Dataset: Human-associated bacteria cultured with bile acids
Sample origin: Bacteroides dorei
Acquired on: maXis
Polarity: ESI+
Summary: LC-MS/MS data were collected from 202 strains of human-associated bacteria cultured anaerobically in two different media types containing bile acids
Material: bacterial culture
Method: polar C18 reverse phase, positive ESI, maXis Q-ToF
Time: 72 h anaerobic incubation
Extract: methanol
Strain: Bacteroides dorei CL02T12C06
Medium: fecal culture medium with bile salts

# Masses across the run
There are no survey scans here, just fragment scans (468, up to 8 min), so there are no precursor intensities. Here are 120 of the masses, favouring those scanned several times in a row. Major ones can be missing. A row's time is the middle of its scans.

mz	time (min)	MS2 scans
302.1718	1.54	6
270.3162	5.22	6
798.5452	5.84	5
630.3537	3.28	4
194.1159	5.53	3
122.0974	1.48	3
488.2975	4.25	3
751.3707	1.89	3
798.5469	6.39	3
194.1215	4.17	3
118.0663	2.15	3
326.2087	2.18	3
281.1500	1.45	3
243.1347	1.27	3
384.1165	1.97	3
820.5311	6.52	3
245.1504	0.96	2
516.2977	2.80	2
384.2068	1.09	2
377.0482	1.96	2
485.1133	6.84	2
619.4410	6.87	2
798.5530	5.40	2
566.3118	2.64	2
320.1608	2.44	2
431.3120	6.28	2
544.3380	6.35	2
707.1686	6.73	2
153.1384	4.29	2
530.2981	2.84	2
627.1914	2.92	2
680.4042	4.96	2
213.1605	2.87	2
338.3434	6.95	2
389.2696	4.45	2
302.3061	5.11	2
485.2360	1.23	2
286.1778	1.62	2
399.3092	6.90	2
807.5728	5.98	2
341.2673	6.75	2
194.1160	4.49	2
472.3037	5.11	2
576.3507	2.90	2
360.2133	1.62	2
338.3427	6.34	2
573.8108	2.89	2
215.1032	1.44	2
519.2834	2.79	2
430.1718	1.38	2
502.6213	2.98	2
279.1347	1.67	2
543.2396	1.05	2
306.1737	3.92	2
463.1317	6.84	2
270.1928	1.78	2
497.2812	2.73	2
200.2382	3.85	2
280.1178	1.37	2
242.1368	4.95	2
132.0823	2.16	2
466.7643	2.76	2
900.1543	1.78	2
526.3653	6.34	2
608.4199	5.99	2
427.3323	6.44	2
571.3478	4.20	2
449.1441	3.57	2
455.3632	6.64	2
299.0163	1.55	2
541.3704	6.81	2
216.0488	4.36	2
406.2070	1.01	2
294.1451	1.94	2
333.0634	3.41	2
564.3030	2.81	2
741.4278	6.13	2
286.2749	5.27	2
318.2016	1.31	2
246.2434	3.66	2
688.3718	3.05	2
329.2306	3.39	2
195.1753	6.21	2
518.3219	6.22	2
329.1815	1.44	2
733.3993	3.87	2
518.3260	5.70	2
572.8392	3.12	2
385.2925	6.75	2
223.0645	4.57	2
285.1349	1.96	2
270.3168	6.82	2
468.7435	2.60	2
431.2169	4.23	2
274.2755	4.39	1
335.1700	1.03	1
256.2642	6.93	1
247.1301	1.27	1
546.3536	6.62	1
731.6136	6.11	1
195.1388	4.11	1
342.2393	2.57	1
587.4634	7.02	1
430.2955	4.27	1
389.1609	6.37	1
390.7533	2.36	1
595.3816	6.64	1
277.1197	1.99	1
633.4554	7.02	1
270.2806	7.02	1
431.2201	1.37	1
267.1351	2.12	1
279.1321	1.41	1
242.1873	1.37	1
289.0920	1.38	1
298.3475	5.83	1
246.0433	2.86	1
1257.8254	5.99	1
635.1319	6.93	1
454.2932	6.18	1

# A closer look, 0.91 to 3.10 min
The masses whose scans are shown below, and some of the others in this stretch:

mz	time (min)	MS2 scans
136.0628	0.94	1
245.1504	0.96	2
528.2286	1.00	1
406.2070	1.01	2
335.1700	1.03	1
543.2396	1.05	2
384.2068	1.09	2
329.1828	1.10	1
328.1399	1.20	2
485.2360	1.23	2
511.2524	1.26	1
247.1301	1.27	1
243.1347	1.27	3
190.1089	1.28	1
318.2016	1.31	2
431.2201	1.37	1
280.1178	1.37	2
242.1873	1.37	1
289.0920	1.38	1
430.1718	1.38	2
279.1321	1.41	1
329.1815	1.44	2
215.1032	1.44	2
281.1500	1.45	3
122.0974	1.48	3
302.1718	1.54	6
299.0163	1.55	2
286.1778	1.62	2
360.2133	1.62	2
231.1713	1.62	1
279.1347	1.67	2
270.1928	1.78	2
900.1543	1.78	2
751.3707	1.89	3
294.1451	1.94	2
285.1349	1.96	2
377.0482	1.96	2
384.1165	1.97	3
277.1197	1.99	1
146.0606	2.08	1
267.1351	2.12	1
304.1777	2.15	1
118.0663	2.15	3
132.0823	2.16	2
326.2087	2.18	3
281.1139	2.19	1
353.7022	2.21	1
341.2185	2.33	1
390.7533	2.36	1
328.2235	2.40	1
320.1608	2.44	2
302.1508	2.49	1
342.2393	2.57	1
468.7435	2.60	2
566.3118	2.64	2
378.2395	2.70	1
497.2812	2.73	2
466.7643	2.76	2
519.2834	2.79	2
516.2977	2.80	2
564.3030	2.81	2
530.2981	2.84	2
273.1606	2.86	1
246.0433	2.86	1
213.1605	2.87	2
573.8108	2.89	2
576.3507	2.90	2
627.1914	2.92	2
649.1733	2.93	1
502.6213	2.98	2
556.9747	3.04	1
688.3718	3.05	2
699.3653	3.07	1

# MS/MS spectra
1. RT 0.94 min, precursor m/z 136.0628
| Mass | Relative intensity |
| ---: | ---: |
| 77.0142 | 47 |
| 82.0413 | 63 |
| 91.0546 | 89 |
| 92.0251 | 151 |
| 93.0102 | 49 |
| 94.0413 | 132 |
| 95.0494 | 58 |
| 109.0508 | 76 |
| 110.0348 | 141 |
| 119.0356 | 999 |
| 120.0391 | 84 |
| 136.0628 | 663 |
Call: Composition C5H6N5+; not identified further. Class: Imidazopyrimidines.
Peaks: 77.0142 = C4HN2+; 82.0413 = C3H4N3+; 92.0251 = C4H2N3+; 94.0413 = C4H4N3+; 109.0508 = C4H5N4+; 119.0356 = C5H3N4+; 136.0628 = C5H6N5+ (precursor)

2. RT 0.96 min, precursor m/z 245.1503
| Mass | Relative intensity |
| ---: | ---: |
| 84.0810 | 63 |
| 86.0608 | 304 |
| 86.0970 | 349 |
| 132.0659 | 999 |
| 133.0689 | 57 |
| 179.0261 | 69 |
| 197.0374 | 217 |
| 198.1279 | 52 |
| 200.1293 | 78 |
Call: Likely formula C11H20N2O4 ([M+H]+, ion C11H21N2O4+). Class: Carboxylic acids and derivatives.
Peaks: 84.0810 = C5H10N+; 86.0608 = C4H8NO+; 86.0970 = C5H12N+; 132.0659 = C5H10NO3+; 200.1293 = C10H18NO3+
Candidates for C11H20N2O4 [M+H]+, with the chance of each: CC(C)CC(N)C(=O)N1CC(O)CC1C(=O)O, p=0.33; isoleucyl-hydroxyproline, CCC(C)C(N)C(=O)N1CC(O)CC1C(=O)O, p=0.10; something else, p=0.57

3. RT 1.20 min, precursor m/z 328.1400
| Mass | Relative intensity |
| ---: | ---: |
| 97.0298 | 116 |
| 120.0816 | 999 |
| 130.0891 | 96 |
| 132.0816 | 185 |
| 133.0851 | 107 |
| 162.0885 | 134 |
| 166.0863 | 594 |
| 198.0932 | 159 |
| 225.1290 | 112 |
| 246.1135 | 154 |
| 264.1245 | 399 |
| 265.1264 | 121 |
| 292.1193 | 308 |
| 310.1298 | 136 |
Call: Likely formula C15H21NO7 ([M+H]+, ion C15H22NO7+). Class: Carboxylic acids and derivatives.
Peaks: 97.0298 = C5H5O2+; 120.0816 = C8H10N+; 132.0816 = C9H10N+; 166.0863 = C9H12NO2+; 198.0932 = C13H12NO+; 246.1135 = C14H16NO3+; 264.1245 = C14H18NO4+; 292.1193 = C15H18NO5+; 310.1298 = C15H20NO6+

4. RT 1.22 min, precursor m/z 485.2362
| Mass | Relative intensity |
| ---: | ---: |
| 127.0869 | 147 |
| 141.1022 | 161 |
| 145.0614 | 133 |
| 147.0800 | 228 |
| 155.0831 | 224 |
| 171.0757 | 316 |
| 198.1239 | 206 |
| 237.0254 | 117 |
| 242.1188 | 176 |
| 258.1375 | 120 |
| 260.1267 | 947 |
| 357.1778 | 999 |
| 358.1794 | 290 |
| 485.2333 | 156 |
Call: Best ion formula, uncertain: C20H33N6O8+. A better scan would help confirm this.
Peaks: 127.0869 = C6H11N2O+; 141.1022 = C7H13N2O+; 145.0614 = C5H9N2O3+; 147.0800 = C8H9N3+•; 155.0831 = C7H11N2O2+; 171.0757 = C5H9N5O2+•; 198.1239 = C9H16N3O2+; 237.0254 = C8H5N4O5+; 242.1188 = C15H16NO2+; 357.1778 = C15H25N4O6+; 485.2333 = C20H33N6O8+ (precursor)

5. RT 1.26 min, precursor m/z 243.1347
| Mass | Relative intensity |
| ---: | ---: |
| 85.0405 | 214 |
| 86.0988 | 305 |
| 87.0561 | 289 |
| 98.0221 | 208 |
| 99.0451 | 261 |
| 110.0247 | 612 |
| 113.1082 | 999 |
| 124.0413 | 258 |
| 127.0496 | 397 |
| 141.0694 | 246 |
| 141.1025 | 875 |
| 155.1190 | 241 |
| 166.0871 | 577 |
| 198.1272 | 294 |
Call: Best ion formula, uncertain: C11H19N2O4+.
Peaks: 85.0405 = C3H5N2O+; 87.0561 = C3H7N2O+; 99.0451 = C5H7O2+; 110.0247 = C5H4NO2+; 113.1082 = C6H13N2+; 141.1025 = C7H13N2O+; 155.1190 = C8H15N2O+; 166.0871 = C9H12NO2+

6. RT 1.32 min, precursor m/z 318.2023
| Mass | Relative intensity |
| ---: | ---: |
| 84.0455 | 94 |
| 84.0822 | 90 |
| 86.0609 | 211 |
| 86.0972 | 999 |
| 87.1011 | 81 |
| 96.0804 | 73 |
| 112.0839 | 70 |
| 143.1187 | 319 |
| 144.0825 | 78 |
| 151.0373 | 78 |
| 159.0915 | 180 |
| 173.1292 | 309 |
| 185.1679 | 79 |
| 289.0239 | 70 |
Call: Best ion formula, uncertain: C14H28N3O5+.
Peaks: 84.0455 = C4H6NO+; 84.0822 = C5H10N+; 86.0609 = C4H8NO+; 86.0972 = C5H12N+; 96.0804 = C6H10N+; 143.1187 = C7H15N2O+; 144.0825 = C10H10N+; 173.1292 = C8H17N2O2+
Candidates for C14H27N3O5 [M+H]+, with the chance of each: Leu-Val-Ser, CC(C)CC(N)C(=O)NC(C(=O)NC(CO)C(=O)O)C(C)C, p=0.14; Leu-Ser-Val, CC(C)CC(N)C(=O)NC(CO)C(=O)NC(C(=O)O)C(C)C, p=0.07; Ser-Ile-Val, CCC(C)C(NC(=O)C(N)CO)C(=O)NC(C(=O)O)C(C)C, p=0.07; Ser-Leu-Val, CC(C)CC(NC(=O)C(N)CO)C(=O)NC(C(=O)O)C(C)C, p=0.06; Val-Ile-Ser, CCC(C)C(NC(=O)C(N)C(C)C)C(=O)NC(CO)C(=O)O, p=0.03; something else, p=0.63

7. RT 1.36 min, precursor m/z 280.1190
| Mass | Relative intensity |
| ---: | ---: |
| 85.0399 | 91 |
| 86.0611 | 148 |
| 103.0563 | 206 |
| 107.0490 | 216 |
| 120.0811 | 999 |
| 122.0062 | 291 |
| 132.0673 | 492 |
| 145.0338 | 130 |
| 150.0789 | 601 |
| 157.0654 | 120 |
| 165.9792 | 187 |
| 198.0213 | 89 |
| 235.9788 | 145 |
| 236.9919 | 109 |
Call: Composition C14H18NO5+; not identified further. A better scan would help confirm this. Some main peaks are unassigned, so the spectrum may be mixed.

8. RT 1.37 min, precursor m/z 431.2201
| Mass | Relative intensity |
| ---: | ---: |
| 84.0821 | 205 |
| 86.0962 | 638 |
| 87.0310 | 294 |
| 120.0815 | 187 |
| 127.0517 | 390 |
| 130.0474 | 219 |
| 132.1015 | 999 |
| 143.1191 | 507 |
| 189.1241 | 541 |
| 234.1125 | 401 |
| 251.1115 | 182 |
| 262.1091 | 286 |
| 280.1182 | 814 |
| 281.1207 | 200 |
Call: Fragments with one fitting formula: 143.1191 C7H15N2O+, 120.0815 C8H10N+, 86.0962 C5H12N+, 84.0821 C5H10N+. Often a marker: 120.0815 (phenylalanine immonium), 86.0962 (leucine or isoleucine immonium), 84.0821 (lysine or pipecolate immonium); isomers are possible. Formula: undetermined. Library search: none.

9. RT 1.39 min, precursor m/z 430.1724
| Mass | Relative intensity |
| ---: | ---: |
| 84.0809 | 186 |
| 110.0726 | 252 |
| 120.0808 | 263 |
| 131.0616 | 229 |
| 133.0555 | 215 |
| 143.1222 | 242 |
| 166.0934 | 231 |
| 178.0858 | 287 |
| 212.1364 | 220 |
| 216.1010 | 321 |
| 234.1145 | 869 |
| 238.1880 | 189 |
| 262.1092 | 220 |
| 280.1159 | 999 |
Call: Composition C19H28NO10+; not identified further. A better scan would help confirm this.

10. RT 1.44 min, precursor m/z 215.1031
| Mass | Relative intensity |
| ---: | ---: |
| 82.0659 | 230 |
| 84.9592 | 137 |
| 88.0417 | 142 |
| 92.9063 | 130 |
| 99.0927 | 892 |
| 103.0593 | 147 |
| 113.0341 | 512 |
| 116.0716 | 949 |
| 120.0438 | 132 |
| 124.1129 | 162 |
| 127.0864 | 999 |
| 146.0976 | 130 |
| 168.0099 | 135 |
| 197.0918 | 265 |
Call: Likely formula C9H14N2O4 ([M+H]+, ion C9H15N2O4+).
Peaks: 82.0659 = C5H8N+; 99.0927 = C5H11N2+; 116.0716 = C5H10NO2+; 124.1129 = C8H14N+; 127.0864 = C6H11N2O+
Candidates for C9H14N2O4 [M+H]+, with the chance of each: 2-(4-acetyl-2-oxopiperazin-1-yl)propanoic acid, CC(=O)N1CCN(C(C)C(=O)O)C(=O)C1, p=0.10; Cairomycin A, CC(C)C1NC(=O)C(CC(=O)O)NC1=O, p=0.04; something else, p=0.86

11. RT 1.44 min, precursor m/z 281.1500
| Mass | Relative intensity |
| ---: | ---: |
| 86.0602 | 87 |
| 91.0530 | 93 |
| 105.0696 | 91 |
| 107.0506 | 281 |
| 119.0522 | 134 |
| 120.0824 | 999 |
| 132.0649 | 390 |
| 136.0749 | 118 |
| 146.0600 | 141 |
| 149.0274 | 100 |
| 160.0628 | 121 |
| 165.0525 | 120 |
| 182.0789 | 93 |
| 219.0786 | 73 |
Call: Likely formula C14H20N2O4 ([M+H]+, ion C14H21N2O4+).
Peaks: 86.0602 = C4H8NO+; 105.0696 = C8H9+; 107.0506 = C7H7O+; 120.0824 = C8H10N+; 146.0600 = C9H8NO+; 219.0786 = C11H11N2O3+

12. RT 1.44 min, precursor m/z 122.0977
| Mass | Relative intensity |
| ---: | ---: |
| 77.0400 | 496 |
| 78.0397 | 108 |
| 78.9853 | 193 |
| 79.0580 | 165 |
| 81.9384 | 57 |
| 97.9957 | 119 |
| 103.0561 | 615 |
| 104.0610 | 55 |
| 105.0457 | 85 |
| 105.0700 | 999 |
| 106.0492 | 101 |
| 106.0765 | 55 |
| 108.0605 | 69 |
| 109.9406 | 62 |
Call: Precursor loses C2H7N to 77.0400. Fragments with one fitting formula: 105.0700 C8H9+, 77.0400 C6H5+. Formula: undetermined. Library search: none.

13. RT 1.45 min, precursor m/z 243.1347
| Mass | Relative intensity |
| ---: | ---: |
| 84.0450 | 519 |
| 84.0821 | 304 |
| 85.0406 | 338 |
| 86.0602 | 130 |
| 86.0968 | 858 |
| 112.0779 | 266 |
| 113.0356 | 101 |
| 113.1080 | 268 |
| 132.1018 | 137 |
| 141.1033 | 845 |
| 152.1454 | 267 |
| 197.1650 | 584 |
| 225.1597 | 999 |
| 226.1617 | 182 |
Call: Likely formula C11H18N2O4 ([M+H]+, ion C11H19N2O4+).
Peaks: 84.0450 = C4H6NO+; 84.0821 = C5H10N+; 85.0406 = C3H5N2O+; 86.0602 = C4H8NO+; 86.0968 = C5H12N+; 113.0356 = C4H5N2O2+; 113.1080 = C6H13N2+; 132.1018 = C6H14NO2+; 141.1033 = C7H13N2O+

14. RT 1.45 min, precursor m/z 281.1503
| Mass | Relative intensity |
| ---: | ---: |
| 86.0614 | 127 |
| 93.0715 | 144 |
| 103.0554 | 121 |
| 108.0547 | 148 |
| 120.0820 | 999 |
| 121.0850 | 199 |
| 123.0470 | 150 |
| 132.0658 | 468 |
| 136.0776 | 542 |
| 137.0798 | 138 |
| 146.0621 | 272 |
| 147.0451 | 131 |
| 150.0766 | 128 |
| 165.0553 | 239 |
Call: Likely formula C14H20N2O4 ([M+H]+, ion C14H21N2O4+).
Peaks: 86.0614 = C4H8NO+; 103.0554 = C8H7+; 120.0820 = C8H10N+; 132.0658 = C5H10NO3+; 147.0451 = C9H7O2+; 150.0766 = C5H12NO4+; 165.0553 = C9H9O3+

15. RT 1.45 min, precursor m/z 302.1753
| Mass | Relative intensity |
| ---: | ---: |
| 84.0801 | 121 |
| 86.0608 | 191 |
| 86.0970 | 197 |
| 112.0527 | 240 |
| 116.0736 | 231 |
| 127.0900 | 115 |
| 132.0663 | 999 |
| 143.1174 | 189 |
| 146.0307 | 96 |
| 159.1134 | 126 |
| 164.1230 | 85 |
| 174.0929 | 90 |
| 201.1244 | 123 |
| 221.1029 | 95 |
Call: Best ion formula, uncertain: C18H24NO3+.
Peaks: 86.0608 = C4H8NO+; 86.0970 = C5H12N+; 132.0663 = C5H10NO3+; 174.0929 = C11H12NO+

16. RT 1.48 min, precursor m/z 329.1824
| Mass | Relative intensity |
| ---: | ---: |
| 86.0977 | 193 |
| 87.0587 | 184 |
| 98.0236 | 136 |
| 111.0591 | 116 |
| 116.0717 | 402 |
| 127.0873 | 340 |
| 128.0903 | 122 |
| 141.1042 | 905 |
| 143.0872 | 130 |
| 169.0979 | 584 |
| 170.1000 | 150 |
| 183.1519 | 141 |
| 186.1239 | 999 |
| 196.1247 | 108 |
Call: Likely formula C14H24N4O5 ([M+H]+, ion C14H25N4O5+). A better scan would help confirm this.
Peaks: 86.0977 = C5H12N+; 98.0236 = C4H4NO2+; 116.0717 = C5H10NO2+; 127.0873 = C6H11N2O+; 143.0872 = C11H11+; 169.0979 = C8H13N2O2+; 186.1239 = C8H16N3O2+
Candidates for C14H24N4O5 [M+H]+, with the chance of each: Asn-Val-Pro, CC(C)C(NC(=O)C(N)CC(N)=O)C(=O)N1CCCC1C(=O)O, p=0.33; something else, p=0.67

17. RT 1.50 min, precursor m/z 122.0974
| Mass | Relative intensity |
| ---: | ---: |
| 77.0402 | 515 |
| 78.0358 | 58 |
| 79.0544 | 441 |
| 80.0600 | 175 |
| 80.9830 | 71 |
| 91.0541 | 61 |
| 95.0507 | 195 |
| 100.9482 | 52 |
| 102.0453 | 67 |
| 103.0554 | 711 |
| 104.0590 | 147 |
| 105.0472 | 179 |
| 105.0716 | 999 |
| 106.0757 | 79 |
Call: Precursor loses NH3 to 105.0716, C2H7N to 77.0402. Fragments with one fitting formula: 91.0541 C7H7+, 79.0544 C6H7+. Formula: undetermined. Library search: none.

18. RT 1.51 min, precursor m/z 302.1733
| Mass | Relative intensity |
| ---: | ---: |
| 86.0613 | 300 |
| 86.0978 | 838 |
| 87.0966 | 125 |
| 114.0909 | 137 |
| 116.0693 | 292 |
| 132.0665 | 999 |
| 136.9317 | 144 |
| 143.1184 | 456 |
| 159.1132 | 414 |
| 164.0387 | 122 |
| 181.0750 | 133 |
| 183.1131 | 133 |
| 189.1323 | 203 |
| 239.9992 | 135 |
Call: Best ion formula, uncertain: C18H24NO3+. A better scan would help confirm this.

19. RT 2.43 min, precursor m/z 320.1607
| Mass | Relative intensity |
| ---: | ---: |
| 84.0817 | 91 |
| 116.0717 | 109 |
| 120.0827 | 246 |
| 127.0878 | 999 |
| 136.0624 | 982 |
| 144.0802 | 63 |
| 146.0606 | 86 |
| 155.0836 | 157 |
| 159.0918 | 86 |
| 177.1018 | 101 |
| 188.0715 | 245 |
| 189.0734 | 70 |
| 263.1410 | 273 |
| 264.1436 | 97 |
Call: Likely formula C16H21N3O4 ([M+H]+, ion C16H22N3O4+).
Peaks: 84.0817 = C5H10N+; 116.0717 = C5H10NO2+; 127.0878 = C6H11N2O+; 146.0606 = C9H8NO+; 159.0918 = C10H11N2+; 188.0715 = C11H10NO2+; 263.1410 = C14H19N2O3+
Candidates for C16H21N3O4 [M+H]+, with the chance of each: Gly-Phe-Pro, NCC(=O)NC(Cc1ccccc1)C(=O)N1CCCC1C(=O)O, p=0.11; Gly-Pro-Phe, NCC(=O)N1CCCC1C(=O)NC(Cc1ccccc1)C(=O)O, p=0.05; something else, p=0.84

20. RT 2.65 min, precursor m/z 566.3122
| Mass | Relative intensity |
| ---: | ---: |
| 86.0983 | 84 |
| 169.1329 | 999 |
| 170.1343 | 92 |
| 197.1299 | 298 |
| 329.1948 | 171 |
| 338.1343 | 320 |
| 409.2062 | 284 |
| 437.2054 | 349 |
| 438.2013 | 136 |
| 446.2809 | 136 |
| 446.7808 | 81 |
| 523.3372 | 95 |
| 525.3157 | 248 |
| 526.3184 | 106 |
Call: Formula: undetermined. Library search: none.

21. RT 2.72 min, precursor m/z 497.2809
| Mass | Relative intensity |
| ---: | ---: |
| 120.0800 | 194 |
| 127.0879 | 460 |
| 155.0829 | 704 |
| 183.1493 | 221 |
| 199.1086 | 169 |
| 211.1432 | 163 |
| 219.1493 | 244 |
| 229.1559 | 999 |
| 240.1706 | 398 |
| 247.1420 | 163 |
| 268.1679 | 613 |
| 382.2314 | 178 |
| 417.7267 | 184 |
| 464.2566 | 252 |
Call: Best ion formula, uncertain: C23H38N5O7+. What was isolated is the M+1 isotope of that ion.

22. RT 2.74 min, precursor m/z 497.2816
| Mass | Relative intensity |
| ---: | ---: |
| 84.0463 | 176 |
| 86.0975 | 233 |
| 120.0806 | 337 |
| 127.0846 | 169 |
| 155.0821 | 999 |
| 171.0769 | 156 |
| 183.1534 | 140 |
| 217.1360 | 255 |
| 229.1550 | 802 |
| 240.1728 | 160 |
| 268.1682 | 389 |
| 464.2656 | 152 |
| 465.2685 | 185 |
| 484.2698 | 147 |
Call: Likely formula C23H37N5O7 ([M+H]+, ion C23H38N5O7+). What was isolated is the M+1 isotope of that ion.

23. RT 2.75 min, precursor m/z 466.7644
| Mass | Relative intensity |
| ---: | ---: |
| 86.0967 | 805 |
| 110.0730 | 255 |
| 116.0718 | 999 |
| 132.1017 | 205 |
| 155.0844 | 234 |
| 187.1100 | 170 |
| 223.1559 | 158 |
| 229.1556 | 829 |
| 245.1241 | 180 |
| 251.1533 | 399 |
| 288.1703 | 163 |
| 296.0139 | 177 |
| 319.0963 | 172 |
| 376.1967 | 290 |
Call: Fragments with one fitting formula: 116.0718 C5H10NO2+, 86.0967 C5H12N+. Often a marker: 86.0967 (leucine or isoleucine immonium); isomers are possible. Formula: undetermined. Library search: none.

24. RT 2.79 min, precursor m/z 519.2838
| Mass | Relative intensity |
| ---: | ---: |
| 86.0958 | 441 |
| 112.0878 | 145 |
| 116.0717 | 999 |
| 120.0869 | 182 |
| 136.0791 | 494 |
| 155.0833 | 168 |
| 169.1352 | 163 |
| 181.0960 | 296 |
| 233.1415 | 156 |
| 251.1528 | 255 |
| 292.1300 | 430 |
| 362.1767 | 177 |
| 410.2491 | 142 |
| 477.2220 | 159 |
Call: Fragments with one fitting formula: 169.1352 C9H17N2O+, 116.0717 C5H10NO2+. Formula: undetermined. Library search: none.

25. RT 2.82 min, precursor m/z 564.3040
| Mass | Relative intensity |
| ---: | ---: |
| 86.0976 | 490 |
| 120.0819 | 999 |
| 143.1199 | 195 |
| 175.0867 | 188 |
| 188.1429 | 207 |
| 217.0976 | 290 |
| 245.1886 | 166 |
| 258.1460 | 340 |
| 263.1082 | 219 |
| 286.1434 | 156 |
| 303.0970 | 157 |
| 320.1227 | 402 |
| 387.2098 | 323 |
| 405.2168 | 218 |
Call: Best ion formula, uncertain: C27H42N5O8+.
Peaks: 86.0976 = C5H12N+; 120.0819 = C8H10N+; 175.0867 = C10H11N2O+; 217.0976 = C12H13N2O2+; 245.1886 = C12H25N2O3+; 258.1460 = C11H20N3O4+; 263.1082 = C18H15O2+; 320.1227 = C10H18N5O7+; 387.2098 = C25H27N2O2+

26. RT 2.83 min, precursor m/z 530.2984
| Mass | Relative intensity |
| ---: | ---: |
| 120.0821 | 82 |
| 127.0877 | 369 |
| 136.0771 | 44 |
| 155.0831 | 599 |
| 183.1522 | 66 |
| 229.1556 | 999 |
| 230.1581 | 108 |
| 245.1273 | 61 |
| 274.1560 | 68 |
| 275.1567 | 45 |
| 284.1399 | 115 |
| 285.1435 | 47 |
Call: [M+H]+ of C27H39N5O6; a weak lead is CCC(C)C(NC(=O)C1CCCN1C(=O)C(Cc1ccccc1)NC(=O)C1CCCN1C(=O)CN)C(=O)O or something close to it.
Peaks: 120.0821 = C8H10N+; 127.0877 = C6H11N2O+; 136.0771 = C8H10NO+; 155.0831 = C7H11N2O2+; 229.1556 = C11H21N2O3+; 274.1560 = C15H20N3O2+; 275.1567 = C19H19N2+; 284.1399 = C16H18N3O2+
Candidates for C27H39N5O6 [M+H]+, with the chance of each: CCC(C)C(NC(=O)C1CCCN1C(=O)C(Cc1ccccc1)NC(=O)C1CCCN1C(=O)CN)C(=O)O, p=0.20; CC(C)CC(NC(=O)C1CCCN1C(=O)C(Cc1ccccc1)NC(=O)C1CCCN1C(=O)CN)C(=O)O, p=0.13; something else, p=0.67

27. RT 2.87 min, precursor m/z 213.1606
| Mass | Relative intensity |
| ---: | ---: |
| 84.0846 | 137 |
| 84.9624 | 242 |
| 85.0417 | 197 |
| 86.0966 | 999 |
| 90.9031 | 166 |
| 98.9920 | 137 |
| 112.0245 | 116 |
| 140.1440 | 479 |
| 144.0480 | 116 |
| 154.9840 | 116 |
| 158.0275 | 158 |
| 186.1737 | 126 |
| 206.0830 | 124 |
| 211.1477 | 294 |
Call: Best ion formula, uncertain: C11H21N2O2+. Some main peaks are unassigned, so the spectrum may be mixed.

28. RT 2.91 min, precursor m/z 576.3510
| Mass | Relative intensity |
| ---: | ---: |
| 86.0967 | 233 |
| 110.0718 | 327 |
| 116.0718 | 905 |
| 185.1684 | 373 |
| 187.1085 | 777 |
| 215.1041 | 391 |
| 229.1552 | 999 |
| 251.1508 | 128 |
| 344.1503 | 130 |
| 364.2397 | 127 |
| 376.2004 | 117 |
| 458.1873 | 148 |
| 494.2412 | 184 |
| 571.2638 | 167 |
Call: Fragments with one fitting formula: 116.0718 C5H10NO2+, 86.0967 C5H12N+. Often a marker: 86.0967 (leucine or isoleucine immonium); isomers are possible. Formula: undetermined. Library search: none.

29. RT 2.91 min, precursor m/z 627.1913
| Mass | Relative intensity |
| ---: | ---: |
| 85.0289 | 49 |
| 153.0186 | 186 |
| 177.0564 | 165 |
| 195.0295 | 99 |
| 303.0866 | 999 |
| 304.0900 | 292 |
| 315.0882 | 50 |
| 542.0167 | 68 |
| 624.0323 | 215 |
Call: Likely formula C28H34O16 ([M+H]+, ion C28H35O16+). Class: Flavonoids.
Peaks: 85.0289 = C4H5O2+; 153.0186 = C7H5O4+; 177.0564 = C10H9O3+; 195.0295 = C9H7O5+; 303.0866 = C16H15O6+; 315.0882 = C17H15O6+

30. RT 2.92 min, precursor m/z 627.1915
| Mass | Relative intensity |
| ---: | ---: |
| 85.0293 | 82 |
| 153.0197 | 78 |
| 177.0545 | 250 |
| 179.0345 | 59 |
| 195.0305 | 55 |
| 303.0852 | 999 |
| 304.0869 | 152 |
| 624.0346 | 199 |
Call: Composition C28H35O16+; not identified further. A better scan would help confirm this.

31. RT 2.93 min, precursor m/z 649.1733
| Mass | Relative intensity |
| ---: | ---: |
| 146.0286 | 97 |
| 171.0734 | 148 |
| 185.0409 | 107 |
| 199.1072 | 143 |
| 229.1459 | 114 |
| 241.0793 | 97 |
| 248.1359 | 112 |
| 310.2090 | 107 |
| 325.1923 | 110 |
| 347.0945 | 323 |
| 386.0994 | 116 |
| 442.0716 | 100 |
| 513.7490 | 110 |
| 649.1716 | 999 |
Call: Appears at about the same time as scan 29, and together they fit one molecule, C28H34O16, as [M+H]+ there and [M+Na]+ here. From this scan alone: Formula: undetermined. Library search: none.

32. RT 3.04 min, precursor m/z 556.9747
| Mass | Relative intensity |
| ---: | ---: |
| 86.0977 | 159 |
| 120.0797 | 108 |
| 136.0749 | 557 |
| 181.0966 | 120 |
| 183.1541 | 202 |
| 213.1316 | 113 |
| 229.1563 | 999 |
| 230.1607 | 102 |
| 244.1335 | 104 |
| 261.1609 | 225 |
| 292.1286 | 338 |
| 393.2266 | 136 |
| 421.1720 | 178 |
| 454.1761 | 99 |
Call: Fragments with one fitting formula: 86.0977 C5H12N+. Often a marker: 86.0977 (leucine or isoleucine immonium); isomers are possible. Formula: undetermined. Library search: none.

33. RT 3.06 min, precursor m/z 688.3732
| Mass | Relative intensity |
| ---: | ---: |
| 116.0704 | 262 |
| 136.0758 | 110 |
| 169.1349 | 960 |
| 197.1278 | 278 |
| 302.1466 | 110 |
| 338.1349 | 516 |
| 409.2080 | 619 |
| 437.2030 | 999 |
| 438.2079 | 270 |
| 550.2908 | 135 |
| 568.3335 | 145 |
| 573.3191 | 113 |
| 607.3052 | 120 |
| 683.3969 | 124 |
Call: Fragments with one fitting formula: 169.1349 C9H17N2O+, 116.0704 C5H10NO2+. Formula: undetermined. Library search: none.

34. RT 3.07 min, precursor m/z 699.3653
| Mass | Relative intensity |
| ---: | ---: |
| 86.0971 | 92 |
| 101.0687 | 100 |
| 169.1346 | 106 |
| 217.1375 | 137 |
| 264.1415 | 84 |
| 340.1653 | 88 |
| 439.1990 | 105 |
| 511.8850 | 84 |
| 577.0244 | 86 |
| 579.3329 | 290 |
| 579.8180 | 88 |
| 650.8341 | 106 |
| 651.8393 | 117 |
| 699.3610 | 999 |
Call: Fragments with one fitting formula: 86.0971 C5H12N+. Often a marker: 86.0971 (leucine or isoleucine immonium); isomers are possible. Formula: undetermined. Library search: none.

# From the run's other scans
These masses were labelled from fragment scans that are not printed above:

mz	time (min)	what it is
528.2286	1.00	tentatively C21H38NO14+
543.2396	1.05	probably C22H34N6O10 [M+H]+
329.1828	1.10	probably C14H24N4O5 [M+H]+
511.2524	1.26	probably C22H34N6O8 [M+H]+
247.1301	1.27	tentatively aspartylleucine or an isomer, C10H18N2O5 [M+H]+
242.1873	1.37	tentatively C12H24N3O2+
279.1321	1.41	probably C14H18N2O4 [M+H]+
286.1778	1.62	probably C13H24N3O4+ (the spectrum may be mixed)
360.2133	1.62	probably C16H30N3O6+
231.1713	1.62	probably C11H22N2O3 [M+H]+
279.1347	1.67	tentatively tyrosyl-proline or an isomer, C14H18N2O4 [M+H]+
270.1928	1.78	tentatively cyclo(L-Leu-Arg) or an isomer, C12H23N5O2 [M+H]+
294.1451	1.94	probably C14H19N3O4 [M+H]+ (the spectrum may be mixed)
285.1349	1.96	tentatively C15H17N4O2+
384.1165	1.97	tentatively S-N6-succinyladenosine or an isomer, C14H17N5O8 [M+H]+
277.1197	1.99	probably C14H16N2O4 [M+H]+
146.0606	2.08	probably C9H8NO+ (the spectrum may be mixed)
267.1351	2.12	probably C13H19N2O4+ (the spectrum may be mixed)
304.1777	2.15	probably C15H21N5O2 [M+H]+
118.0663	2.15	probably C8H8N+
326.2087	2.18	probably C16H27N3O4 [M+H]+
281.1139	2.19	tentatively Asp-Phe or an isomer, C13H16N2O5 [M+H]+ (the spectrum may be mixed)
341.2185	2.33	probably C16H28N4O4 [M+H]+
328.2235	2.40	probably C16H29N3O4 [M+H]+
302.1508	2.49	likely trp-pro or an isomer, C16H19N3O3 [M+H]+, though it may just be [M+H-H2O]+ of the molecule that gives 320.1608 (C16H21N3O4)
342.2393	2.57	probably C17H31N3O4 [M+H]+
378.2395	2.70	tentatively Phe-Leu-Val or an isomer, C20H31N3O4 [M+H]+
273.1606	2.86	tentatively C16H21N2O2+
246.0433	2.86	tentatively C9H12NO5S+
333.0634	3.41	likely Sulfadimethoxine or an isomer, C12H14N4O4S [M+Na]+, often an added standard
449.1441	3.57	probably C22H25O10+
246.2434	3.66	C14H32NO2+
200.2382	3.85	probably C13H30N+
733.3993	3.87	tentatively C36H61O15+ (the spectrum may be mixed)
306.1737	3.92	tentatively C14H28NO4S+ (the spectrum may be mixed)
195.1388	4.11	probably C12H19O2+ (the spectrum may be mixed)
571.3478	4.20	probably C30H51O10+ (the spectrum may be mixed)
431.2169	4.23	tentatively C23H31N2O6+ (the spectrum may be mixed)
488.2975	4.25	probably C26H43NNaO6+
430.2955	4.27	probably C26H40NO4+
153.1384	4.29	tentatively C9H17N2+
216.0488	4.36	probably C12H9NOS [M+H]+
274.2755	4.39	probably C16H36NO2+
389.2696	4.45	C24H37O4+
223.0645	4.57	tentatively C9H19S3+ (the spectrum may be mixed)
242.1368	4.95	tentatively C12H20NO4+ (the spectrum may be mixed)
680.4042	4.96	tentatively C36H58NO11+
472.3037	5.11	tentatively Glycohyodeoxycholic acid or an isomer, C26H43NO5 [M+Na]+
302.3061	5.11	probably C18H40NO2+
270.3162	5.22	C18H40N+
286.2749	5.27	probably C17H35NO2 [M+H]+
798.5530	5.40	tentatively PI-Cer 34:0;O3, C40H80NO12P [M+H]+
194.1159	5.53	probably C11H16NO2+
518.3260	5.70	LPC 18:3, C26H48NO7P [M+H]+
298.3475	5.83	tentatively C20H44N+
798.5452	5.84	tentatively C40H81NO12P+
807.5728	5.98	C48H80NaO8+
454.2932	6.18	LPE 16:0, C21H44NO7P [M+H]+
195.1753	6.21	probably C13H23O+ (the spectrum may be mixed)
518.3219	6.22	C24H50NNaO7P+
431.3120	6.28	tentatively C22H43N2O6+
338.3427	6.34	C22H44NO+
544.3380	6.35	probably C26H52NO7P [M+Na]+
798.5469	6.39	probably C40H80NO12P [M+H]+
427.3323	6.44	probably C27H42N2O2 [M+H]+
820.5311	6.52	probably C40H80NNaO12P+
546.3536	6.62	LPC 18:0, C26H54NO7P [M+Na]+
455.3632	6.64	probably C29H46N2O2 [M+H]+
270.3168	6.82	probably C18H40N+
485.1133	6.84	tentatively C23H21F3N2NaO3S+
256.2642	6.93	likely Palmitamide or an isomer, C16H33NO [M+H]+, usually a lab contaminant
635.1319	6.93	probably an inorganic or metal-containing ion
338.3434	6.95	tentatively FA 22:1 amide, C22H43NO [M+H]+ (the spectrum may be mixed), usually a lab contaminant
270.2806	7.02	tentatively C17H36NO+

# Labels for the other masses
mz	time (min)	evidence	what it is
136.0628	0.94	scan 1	C5H6N5+
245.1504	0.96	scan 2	probably C11H20N2O4 [M+H]+
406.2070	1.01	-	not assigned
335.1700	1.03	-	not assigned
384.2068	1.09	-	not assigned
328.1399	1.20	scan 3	probably C15H21NO7 [M+H]+
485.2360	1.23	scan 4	tentatively C20H33N6O8+
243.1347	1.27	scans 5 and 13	probably C11H18N2O4 [M+H]+
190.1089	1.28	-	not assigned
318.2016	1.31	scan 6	tentatively C14H28N3O5+
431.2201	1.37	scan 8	not assigned
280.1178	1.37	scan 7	probably C14H18NO5+ (the spectrum may be mixed)
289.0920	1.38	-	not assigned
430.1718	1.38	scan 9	probably C19H28NO10+
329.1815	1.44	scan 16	probably C14H24N4O5 [M+H]+
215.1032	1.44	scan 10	probably C9H14N2O4 [M+H]+
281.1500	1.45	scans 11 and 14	probably C14H20N2O4 [M+H]+
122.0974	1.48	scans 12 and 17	not assigned
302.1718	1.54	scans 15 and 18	tentatively C18H24NO3+
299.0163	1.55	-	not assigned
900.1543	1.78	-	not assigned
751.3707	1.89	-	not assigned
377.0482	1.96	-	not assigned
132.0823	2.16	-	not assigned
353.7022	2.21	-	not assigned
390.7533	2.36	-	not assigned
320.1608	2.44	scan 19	probably C16H21N3O4 [M+H]+
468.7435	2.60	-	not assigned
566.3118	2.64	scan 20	not assigned
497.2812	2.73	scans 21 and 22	perhaps an isotope peak of C23H38N5O7+
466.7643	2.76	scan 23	not assigned
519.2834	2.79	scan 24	not assigned
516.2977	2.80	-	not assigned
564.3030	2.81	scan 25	tentatively C27H42N5O8+
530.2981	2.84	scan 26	tentatively CCC(C)C(NC(=O)C1CCCN1C(=O)C(Cc1ccccc1)NC(=O)C1CCCN1C(=O)CN)C(=O)O or an isomer, C27H39N5O6 [M+H]+
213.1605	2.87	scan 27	tentatively C11H21N2O2+ (the spectrum may be mixed)
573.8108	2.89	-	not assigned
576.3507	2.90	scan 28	not assigned
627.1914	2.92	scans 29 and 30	probably C28H34O16 [M+H]+
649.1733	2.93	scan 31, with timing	probably [M+Na]+ of the molecule that gives 627.1914 (C28H34O16)
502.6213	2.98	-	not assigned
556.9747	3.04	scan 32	not assigned
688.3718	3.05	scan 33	not assigned
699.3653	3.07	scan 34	not assigned
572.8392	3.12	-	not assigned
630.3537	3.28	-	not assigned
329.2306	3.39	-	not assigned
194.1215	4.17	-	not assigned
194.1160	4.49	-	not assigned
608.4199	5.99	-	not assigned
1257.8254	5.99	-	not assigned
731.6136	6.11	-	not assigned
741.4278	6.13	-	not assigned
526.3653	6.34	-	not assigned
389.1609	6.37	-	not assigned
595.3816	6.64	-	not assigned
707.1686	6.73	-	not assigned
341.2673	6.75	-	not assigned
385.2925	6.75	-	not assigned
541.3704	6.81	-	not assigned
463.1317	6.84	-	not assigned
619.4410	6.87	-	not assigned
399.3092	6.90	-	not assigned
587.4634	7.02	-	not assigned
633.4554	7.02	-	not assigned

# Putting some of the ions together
- At 2.92 min, 2 masses probably come from one molecule, C28H34O16: 627.1914 [M+H]+ and 649.1733 [M+Na]+.